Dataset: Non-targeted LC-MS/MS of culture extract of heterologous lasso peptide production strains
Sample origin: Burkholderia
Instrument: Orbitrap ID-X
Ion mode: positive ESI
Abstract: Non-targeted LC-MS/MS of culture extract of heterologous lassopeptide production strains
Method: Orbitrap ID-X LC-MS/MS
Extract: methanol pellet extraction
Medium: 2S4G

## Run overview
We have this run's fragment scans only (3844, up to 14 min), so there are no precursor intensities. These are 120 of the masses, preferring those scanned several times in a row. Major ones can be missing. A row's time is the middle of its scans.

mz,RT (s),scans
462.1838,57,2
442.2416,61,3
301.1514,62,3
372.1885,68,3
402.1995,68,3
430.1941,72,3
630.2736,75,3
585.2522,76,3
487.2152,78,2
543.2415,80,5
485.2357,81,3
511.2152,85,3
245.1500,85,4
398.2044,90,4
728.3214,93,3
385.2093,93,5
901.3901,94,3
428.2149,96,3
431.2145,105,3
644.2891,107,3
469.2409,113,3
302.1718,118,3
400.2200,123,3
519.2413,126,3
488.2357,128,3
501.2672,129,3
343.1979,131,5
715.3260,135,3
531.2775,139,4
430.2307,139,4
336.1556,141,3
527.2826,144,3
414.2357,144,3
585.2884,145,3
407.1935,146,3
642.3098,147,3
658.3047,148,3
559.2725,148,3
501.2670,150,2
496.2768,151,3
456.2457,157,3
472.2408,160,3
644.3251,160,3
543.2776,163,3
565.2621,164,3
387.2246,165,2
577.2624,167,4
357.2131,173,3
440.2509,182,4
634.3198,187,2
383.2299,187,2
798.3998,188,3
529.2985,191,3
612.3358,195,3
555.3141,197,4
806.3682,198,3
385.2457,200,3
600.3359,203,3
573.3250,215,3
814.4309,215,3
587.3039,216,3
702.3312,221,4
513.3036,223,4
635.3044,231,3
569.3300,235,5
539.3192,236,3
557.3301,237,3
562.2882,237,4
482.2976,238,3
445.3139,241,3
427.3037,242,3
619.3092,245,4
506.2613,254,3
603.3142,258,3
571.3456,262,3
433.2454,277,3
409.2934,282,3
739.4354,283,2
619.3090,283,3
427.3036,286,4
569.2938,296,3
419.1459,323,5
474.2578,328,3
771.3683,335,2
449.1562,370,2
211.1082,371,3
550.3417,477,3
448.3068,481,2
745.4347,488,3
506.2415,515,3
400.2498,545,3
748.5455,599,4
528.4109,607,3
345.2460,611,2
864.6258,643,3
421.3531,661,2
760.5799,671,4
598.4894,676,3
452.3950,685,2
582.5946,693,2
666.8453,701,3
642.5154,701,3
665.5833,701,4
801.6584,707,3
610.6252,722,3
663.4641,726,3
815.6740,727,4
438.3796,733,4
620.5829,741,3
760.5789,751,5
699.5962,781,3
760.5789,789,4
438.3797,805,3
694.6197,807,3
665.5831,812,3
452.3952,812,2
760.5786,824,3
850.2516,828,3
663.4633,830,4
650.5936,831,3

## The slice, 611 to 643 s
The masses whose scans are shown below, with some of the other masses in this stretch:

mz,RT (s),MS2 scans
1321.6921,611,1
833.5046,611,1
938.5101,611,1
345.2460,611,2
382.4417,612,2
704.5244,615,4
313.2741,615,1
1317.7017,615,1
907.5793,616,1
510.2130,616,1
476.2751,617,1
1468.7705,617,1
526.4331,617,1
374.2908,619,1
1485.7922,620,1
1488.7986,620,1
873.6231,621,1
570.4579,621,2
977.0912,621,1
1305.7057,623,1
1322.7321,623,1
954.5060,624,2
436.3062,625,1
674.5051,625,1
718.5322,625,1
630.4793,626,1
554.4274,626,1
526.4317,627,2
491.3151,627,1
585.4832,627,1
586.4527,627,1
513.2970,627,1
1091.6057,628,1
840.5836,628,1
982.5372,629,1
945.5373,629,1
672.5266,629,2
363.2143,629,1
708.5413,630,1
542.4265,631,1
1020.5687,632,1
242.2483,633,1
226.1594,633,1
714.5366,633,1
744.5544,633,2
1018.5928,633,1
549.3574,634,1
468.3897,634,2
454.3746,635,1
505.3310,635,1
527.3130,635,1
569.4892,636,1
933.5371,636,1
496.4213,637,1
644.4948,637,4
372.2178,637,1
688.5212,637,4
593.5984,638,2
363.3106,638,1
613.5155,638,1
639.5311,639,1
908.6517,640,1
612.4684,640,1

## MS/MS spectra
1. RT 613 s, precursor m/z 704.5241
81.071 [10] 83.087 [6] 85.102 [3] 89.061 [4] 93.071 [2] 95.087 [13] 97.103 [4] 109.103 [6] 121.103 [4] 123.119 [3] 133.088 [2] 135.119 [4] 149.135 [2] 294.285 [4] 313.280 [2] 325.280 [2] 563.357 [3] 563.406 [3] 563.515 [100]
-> Ion formula C38H75NO8P+; adduct and structure open.
Fragment ions:
563.515 C33H72O4P+

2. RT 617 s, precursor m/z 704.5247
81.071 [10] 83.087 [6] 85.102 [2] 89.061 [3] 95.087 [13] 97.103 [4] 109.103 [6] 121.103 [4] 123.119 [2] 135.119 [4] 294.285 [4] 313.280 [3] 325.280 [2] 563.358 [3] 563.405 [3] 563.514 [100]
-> Ion formula C38H75NO8P+; adduct and structure open.
Fragment ions:
563.514 C33H72O4P+

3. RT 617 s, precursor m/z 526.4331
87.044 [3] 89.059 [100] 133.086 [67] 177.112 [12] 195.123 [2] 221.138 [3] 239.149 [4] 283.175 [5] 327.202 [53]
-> C27H60NO8+; most likely C27H56O8 as [M+NH4]+. No structure assigned.
Fragment ions:
327.202 C14H31O8+
283.175 C12H27O7+
239.149 C10H23O6+
Candidates for C27H56O8 [M+NH4]+, with the chance of each:
19% CCCCCCCCCCCCCOCCOCCOCCOCCOCCOCCOCCO
10% CCCCCCCCCCCC(C)OCCOCCOCCOCCOCCOCCOCCO (in silico)
71% other

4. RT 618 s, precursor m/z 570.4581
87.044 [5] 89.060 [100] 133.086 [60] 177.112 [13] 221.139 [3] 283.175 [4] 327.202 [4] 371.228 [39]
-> C29H64NO9+; most likely C29H60O9 as [M+NH4]+. No structure assigned. Class: Organooxygen compounds.
Fragment ions:
371.228 C16H35O9+
327.202 C14H31O8+
283.175 C12H27O7+
177.112 C8H17O4+
133.086 C6H13O3+
89.060 C4H9O2+
87.044 C4H7O2+
Candidates for C29H60O9 [M+NH4]+, with the chance of each:
26% CCCCCCCCCCCC(C)OCCOCCOCCOCCOCCOCCOCCOCCO
14% CCCCCCCCCCCCCOCCOCCOCCOCCOCCOCCOCCOCCO
4% CCCCCCCCCCC(CC)OCCOCCOCCOCCOCCOCCOCCOCCO (in silico)
3% CCCCCCC(CCCCCC)OCCOCCOCCOCCOCCOCCOCCOCCO (in silico)
53% other

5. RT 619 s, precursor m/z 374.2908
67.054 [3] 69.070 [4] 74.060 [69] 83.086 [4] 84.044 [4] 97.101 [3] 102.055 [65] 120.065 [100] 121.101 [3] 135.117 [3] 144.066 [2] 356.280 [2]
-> C20H40NO5+; most likely C20H39NO5 as [M+H]+. No structure assigned.
Fragment ions:
120.065 C4H10NO3+
102.055 C4H8NO2+
74.060 C3H8NO+
69.070 C5H9+
Candidates for C20H39NO5 [M+H]+, with the chance of each:
5% CC(O)C(NC(=O)CCCCCCCCCCCCCCCO)C(=O)O (in silico)
5% CCCCCCC(O)CCCCCCCCC(=O)NC(C(=O)O)C(C)O (in silico)
3% CCCCCCCCCCCCCCC(O)C(=O)NC(C(=O)O)C(C)O (in silico)
87% other

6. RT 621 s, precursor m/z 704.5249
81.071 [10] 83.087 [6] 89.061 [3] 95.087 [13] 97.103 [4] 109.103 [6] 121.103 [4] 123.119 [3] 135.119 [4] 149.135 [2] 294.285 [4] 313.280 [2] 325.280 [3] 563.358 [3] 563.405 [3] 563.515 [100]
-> Ion formula C38H75NO8P+; adduct and structure open. Class: Glycerophospholipids.
Fragment ions:
563.515 C33H72O4P+

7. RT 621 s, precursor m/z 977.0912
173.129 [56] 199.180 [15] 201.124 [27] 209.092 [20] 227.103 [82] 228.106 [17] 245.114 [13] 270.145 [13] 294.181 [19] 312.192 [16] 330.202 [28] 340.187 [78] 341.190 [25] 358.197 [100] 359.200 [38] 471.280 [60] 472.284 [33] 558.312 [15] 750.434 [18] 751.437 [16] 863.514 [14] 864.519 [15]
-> Small ions: 173.129 C8H17N2O2+.

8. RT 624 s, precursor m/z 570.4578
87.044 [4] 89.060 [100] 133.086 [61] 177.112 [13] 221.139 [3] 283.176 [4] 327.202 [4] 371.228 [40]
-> C29H64NO9+; most likely C29H60O9 as [M+NH4]+. No structure assigned.
Fragment ions:
371.228 C16H35O9+
327.202 C14H31O8+
177.112 C8H17O4+
133.086 C6H13O3+
89.060 C4H9O2+
87.044 C4H7O2+
Candidates for C29H60O9 [M+NH4]+, with the chance of each:
26% CCCCCCCCCCCC(C)OCCOCCOCCOCCOCCOCCOCCOCCO
14% CCCCCCCCCCCCCOCCOCCOCCOCCOCCOCCOCCOCCO
4% CCCCCCCCCCC(CC)OCCOCCOCCOCCOCCOCCOCCOCCO (in silico)
3% CCCCCCC(CCCCCC)OCCOCCOCCOCCOCCOCCOCCOCCO (in silico)
53% other

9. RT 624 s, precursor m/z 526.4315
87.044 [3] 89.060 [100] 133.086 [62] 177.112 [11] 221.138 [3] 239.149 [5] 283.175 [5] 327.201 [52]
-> C27H60NO8+; most likely C27H56O8 as [M+NH4]+. No structure assigned.
Fragment ions:
327.201 C14H31O8+
283.175 C12H27O7+
239.149 C10H23O6+
Candidates for C27H56O8 [M+NH4]+, with the chance of each:
19% CCCCCCCCCCCCCOCCOCCOCCOCCOCCOCCOCCO
10% CCCCCCCCCCCC(C)OCCOCCOCCOCCOCCOCCOCCO (in silico)
71% other

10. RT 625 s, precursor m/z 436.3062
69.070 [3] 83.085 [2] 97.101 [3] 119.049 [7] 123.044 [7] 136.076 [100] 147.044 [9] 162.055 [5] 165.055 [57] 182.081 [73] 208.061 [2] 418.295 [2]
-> C25H42NO5+; most likely C25H41NO5 as [M+H]+. No structure assigned.
Fragment ions:
182.081 C9H12NO3+
165.055 C9H9O3+
162.055 C9H8NO2+
147.044 C9H7O2+
136.076 C8H10NO+
123.044 C7H7O2+
119.049 C8H7O+

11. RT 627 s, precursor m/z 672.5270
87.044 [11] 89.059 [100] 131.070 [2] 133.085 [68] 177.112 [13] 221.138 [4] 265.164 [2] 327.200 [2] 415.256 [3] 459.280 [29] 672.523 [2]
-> C34H74NO11+; most likely C34H70O11 as [M+NH4]+. No structure assigned.
Fragment ions:
672.523 C34H74NO11+ (precursor)
459.280 C20H43O11+
221.138 C10H21O5+
177.112 C8H17O4+
133.085 C6H13O3+
89.059 C4H9O2+
87.044 C4H7O2+
Candidates for C34H70O11 [M+NH4]+, with the chance of each:
28% CCCCCCCCCCCCCCOCCOCCOCCOCCOCCOCCOCCOCCOCCOCCO
5% CCCCCCCCCCCCC(C)OCCOCCOCCOCCOCCOCCOCCOCCOCCOCCO (in silico)
67% other

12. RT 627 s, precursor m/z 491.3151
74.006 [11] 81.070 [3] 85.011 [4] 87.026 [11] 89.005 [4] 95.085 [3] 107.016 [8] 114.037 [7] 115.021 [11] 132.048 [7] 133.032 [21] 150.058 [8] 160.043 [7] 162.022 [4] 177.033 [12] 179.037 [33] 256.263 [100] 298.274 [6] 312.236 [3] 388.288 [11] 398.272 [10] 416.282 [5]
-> C24H47N2O6S+; most likely C24H46N2O6S as [M+H]+. No structure assigned.
Fragment ions:
416.282 C22H42NO4S+ (loss of C2H5NO2)
398.272 C22H40NO3S+ (loss of C2H7NO3)
388.288 C21H42NO3S+
298.274 C18H36NO2+
256.263 C16H34NO+
179.037 C6H11O4S+
160.043 C6H10NO2S+
150.058 C5H12NO2S+
133.032 C5H9O2S+
132.048 C5H10NOS+
115.021 C5H7OS+
114.037 C5H8NS+
107.016 C3H7O2S+
87.026 C4H7S+
85.011 C4H5S+
74.006 C2H4NS+
Candidates for C24H46N2O6S [M+H]+, with the chance of each:
21% CCCCCCCCCCCCCCCC(=O)NC(CSCC(O)CO)C(=O)NCC(=O)O (in silico)
79% other

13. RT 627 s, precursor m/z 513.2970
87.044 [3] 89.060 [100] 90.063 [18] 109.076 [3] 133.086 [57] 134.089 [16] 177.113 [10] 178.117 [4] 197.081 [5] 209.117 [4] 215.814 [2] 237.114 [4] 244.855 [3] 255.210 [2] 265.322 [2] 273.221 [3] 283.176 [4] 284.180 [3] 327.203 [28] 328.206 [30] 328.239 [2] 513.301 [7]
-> Elutes with scan 12, and the two masses fit one molecule, C24H46N2O6S, as [M+H]+ there and [M+Na]+ here. Without that clue: Tentative composition C29H41N2O6+. This ion alone may not settle the call.
Fragment ions:
513.301 C29H41N2O6+ (precursor)
327.203 C17H29NO5+•
197.081 C10H13O4+

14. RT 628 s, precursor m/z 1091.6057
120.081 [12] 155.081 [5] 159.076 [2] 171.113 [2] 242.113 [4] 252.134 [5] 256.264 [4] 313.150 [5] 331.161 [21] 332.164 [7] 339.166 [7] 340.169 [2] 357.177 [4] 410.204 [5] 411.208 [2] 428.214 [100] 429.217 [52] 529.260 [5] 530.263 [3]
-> Small ions: 155.081 C7H11N2O2+, 120.081 C8H10N+.

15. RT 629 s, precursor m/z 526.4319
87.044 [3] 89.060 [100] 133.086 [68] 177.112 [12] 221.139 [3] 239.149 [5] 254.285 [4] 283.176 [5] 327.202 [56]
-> C27H60NO8+; most likely C27H56O8 as [M+NH4]+. No structure assigned. Class: Organooxygen compounds.
Fragment ions:
327.202 C14H31O8+
283.176 C12H27O7+
239.149 C10H23O6+
Candidates for C27H56O8 [M+NH4]+, with the chance of each:
19% CCCCCCCCCCCCCOCCOCCOCCOCCOCCOCCOCCO
10% CCCCCCCCCCCC(C)OCCOCCOCCOCCOCCOCCOCCO (in silico)
71% other

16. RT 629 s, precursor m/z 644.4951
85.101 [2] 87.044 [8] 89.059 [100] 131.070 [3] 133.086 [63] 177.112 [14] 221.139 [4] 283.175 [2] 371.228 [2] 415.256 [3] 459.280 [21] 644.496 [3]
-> Level 3: related to the [M+NH4]+ ion of Polidocanol, CCCCCCCCCCCCOCCOCCOCCOCCOCCOCCOCCOCCOCCO, with +C2H4O (+44.0262 Da). Formula C32H66O11, [M+NH4]+. The link is tentative.
Fragment ions:
644.496 C32H70NO11+ (precursor)
459.280 C20H43O11+
371.228 C16H35O9+
283.175 C12H27O7+
221.139 C10H21O5+
177.112 C8H17O4+
133.086 C6H13O3+
131.070 C6H11O3+
89.059 C4H9O2+
87.044 C4H7O2+
85.101 C6H13+

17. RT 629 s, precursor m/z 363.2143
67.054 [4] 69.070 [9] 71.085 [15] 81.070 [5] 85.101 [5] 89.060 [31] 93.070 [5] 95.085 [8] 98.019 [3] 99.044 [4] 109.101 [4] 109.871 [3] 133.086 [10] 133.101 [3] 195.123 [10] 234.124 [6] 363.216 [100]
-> Small ions: 133.101 C10H13+, 133.086 C6H13O3+, 109.101 C8H13+, 99.044 C5H7O2+, 95.085 C7H11+, 93.070 C7H9+, 89.060 C4H9O2+, 85.101 C6H13+, 81.070 C6H9+, 71.085 C5H11+, 69.070 C5H9+, 67.054 C5H7+. Often a marker: 133.086 (polyethylene glycol unit), 89.060 (polyethylene glycol unit); isomers are possible. Ranked ion formulas (unconfirmed): C16H31N2O7+, score 0.10; C19H32NaO5+, score 0.10.

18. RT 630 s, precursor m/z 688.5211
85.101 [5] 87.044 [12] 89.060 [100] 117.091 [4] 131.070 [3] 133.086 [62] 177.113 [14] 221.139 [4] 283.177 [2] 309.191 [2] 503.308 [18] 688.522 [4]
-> Level 3: related to the [M+NH4]+ ion of Polidocanol, CCCCCCCCCCCCOCCOCCOCCOCCOCCOCCOCCOCCOCCO, with +C4H8O2 (+88.0524 Da). Ion C34H74NO12+, neutral C34H70O12. The scaffold is a hypothesis.
Fragment ions:
688.522 C34H74NO12+ (precursor)
503.308 C22H47O12+
309.191 C14H29O7+
221.139 C10H21O5+
177.113 C8H17O4+
133.086 C6H13O3+
131.070 C6H11O3+
117.091 C6H13O2+
89.060 C4H9O2+
87.044 C4H7O2+
85.101 C6H13+

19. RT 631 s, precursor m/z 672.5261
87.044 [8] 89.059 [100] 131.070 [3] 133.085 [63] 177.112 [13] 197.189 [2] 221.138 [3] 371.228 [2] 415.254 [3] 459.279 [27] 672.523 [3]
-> C34H74NO11+; most likely C34H70O11 as [M+NH4]+. No structure assigned. Class: Organooxygen compounds.
Fragment ions:
672.523 C34H74NO11+ (precursor)
459.279 C20H43O11+
177.112 C8H17O4+
133.085 C6H13O3+
89.059 C4H9O2+
87.044 C4H7O2+
Candidates for C34H70O11 [M+NH4]+, with the chance of each:
28% CCCCCCCCCCCCCCOCCOCCOCCOCCOCCOCCOCCOCCOCCOCCO
5% CCCCCCCCCCCCC(C)OCCOCCOCCOCCOCCOCCOCCOCCOCCOCCO (in silico)
67% other

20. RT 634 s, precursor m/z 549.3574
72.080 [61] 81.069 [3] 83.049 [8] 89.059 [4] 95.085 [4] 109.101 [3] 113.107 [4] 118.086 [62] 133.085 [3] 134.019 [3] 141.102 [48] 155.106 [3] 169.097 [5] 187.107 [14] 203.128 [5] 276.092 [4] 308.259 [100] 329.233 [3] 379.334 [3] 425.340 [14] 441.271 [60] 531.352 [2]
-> Small ions: 118.086 C5H12NO2+, 72.080 C4H10N+.

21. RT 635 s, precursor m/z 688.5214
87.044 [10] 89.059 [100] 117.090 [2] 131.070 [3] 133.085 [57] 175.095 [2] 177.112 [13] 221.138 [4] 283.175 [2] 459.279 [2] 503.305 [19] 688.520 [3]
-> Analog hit: Polidocanol | CCCCCCCCCCCCOCCOCCOCCOCCOCCOCCOCCOCCOCCO | [M+NH4]+ | delta +88.0524 | +C4H8O2. Likely C34H70O12, observed as [M+NH4]+. The formula is firmer than the structure.
Fragment ions:
688.520 C34H74NO12+ (precursor)
503.305 C22H47O12+
283.175 C12H27O7+
221.138 C10H21O5+
177.112 C8H17O4+
133.085 C6H13O3+
131.070 C6H11O3+
117.090 C6H13O2+
89.059 C4H9O2+
87.044 C4H7O2+

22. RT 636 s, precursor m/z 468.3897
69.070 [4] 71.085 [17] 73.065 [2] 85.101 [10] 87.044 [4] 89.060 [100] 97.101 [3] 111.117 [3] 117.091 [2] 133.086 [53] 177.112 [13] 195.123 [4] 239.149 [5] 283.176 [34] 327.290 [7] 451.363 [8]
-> C24H54NO7+; most likely C24H50O7 as [M+NH4]+. No structure assigned. Class: Organooxygen compounds.
Fragment ions:
451.363 C24H51O7+ (loss of NH3)
283.176 C12H27O7+
239.149 C10H23O6+
195.123 C8H19O5+
85.101 C6H13+
71.085 C5H11+
Candidates for C24H50O7 [M+NH4]+, with the chance of each:
56% Hexaethylene glycol monododecyl ether, CCCCCCCCCCCCOCCOCCOCCOCCOCCOCCO
44% other

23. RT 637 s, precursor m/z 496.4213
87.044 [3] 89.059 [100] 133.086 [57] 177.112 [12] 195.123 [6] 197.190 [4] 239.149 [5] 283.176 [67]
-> C26H58NO7+; most likely C26H54O7 as [M+NH4]+. No structure assigned.
Fragment ions:
283.176 C12H27O7+
239.149 C10H23O6+
197.190 C13H25O+
195.123 C8H19O5+

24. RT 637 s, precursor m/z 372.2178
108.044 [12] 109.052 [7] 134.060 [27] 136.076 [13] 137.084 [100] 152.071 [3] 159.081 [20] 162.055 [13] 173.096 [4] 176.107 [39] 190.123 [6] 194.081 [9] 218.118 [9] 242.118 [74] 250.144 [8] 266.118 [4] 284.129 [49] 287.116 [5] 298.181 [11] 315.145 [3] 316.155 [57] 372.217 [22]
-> Ion formula C22H30NO4+; adduct and structure open.
Fragment ions:
372.217 C22H30NO4+ (precursor)
316.155 C18H22NO4+ (loss of C4H8)
298.181 C19H24NO2+ (loss of C3H6O2)
284.129 C17H18NO3+ (loss of C5H12O)
250.144 C14H20NO3+
242.118 C15H16NO2+
218.118 C13H16NO2+
194.081 C10H12NO3+
190.123 C12H16NO+
176.107 C11H14NO+
162.055 C9H8NO2+
159.081 C11H11O+
137.084 C8H11NO+•
136.076 C8H10NO+
134.060 C8H8NO+
108.044 C6H6NO+

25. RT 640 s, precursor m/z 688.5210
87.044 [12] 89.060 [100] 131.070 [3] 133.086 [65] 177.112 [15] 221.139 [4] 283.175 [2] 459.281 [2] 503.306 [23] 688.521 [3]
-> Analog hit: Polidocanol | CCCCCCCCCCCCOCCOCCOCCOCCOCCOCCOCCOCCOCCO | [M+NH4]+ | delta +88.0524 | +C4H8O2. Likely C34H70O12, observed as [M+NH4]+. The scaffold is a hypothesis.
Fragment ions:
688.521 C34H74NO12+ (precursor)
503.306 C22H47O12+
459.281 C20H43O11+
283.175 C12H27O7+
221.139 C10H21O5+
177.112 C8H17O4+
133.086 C6H13O3+
131.070 C6H11O3+
89.060 C4H9O2+
87.044 C4H7O2+

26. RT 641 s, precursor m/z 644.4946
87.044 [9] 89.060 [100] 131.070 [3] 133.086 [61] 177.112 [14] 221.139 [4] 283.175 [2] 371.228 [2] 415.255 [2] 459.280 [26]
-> Level 3: related to the [M+NH4]+ ion of Polidocanol, CCCCCCCCCCCCOCCOCCOCCOCCOCCOCCOCCOCCOCCO, with +C2H4O (+44.0262 Da). So [M+NH4]+ of C32H66O11. Treat the relationship as a lead only.
Fragment ions:
459.280 C20H43O11+
415.255 C18H39O10+
371.228 C16H35O9+
283.175 C12H27O7+
221.139 C10H21O5+
177.112 C8H17O4+
133.086 C6H13O3+
131.070 C6H11O3+
89.060 C4H9O2+
87.044 C4H7O2+

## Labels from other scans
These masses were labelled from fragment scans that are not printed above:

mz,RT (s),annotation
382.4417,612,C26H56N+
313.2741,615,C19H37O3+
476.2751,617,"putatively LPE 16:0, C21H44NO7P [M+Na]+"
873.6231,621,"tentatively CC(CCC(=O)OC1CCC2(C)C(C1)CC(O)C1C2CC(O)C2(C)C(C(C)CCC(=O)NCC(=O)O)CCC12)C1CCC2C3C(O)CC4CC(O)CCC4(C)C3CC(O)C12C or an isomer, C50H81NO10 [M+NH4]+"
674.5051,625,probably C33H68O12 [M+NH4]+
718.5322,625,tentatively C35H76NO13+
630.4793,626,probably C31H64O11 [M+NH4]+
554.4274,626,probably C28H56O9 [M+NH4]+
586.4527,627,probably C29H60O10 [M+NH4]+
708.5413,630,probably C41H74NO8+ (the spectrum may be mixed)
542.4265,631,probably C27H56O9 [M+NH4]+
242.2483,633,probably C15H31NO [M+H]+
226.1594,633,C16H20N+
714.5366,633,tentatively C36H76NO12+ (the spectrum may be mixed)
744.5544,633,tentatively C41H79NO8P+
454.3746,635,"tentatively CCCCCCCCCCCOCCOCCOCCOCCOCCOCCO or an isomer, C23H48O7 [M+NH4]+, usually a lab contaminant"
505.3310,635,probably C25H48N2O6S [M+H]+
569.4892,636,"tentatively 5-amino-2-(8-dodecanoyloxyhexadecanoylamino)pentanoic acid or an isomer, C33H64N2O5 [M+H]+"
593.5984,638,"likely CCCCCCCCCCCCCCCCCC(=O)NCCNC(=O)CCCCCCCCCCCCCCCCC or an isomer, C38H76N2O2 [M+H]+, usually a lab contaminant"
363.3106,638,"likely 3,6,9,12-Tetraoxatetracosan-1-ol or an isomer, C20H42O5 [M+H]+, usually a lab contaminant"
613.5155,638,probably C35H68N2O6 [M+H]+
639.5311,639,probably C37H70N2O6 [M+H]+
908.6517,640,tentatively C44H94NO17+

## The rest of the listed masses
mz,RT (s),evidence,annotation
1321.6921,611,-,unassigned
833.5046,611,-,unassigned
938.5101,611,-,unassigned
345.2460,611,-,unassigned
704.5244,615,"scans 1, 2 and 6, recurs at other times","C38H75NO8P+ (perhaps background, or a peak's tail)"
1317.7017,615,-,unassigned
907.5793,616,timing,probably [2M+H]+ of the molecule that gives 476.2751 (putatively LPE 16:0)
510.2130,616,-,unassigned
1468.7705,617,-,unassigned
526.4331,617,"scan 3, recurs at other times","probably C27H56O8 [M+NH4]+ (perhaps background, or a peak's tail)"
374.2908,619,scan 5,probably C20H39NO5 [M+H]+
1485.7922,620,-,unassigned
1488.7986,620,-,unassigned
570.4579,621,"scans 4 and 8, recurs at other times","probably C29H60O9 [M+NH4]+ (perhaps background, or a peak's tail)"
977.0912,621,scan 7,unassigned
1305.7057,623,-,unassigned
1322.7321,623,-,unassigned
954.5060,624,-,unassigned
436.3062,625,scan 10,probably C25H41NO5 [M+H]+
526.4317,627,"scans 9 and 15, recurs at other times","probably C27H56O8 [M+NH4]+ (perhaps background, or a peak's tail)"
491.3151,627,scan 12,probably C24H46N2O6S [M+H]+
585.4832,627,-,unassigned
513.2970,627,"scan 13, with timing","tentatively C29H41N2O6+, though it may just be [M+Na]+ of the molecule that gives 491.3151 (C24H46N2O6S)"
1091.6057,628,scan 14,unassigned
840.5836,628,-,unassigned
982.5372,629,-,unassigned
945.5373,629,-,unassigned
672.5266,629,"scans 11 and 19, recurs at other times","probably C34H70O11 [M+NH4]+ (perhaps background, or a peak's tail)"
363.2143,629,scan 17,unassigned
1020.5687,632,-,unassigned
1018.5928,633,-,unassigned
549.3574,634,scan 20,unassigned
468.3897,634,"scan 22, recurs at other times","probably C24H50O7 [M+NH4]+ (perhaps background, or a peak's tail)"
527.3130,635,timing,probably [M+Na]+ of the molecule that gives 505.3310 (C25H48N2O6S)
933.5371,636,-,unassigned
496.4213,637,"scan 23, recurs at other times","probably C26H54O7 [M+NH4]+ (perhaps background, or a peak's tail)"
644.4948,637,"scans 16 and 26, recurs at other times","probably C32H66O11 [M+NH4]+ (perhaps background, or a peak's tail)"
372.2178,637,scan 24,C22H30NO4+
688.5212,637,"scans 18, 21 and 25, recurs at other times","probably C34H70O12 [M+NH4]+ (perhaps background, or a peak's tail)"
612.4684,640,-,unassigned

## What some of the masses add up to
- At 617 s, 2 masses probably come from one molecule, putatively LPE 16:0 (C21H44NO7P): 476.2751 [M+Na]+ and 907.5793 [2M+H]+.
- At 635 s, 2 masses probably come from one molecule, C25H48N2O6S: 505.3310 [M+H]+ and 527.3130 [M+Na]+.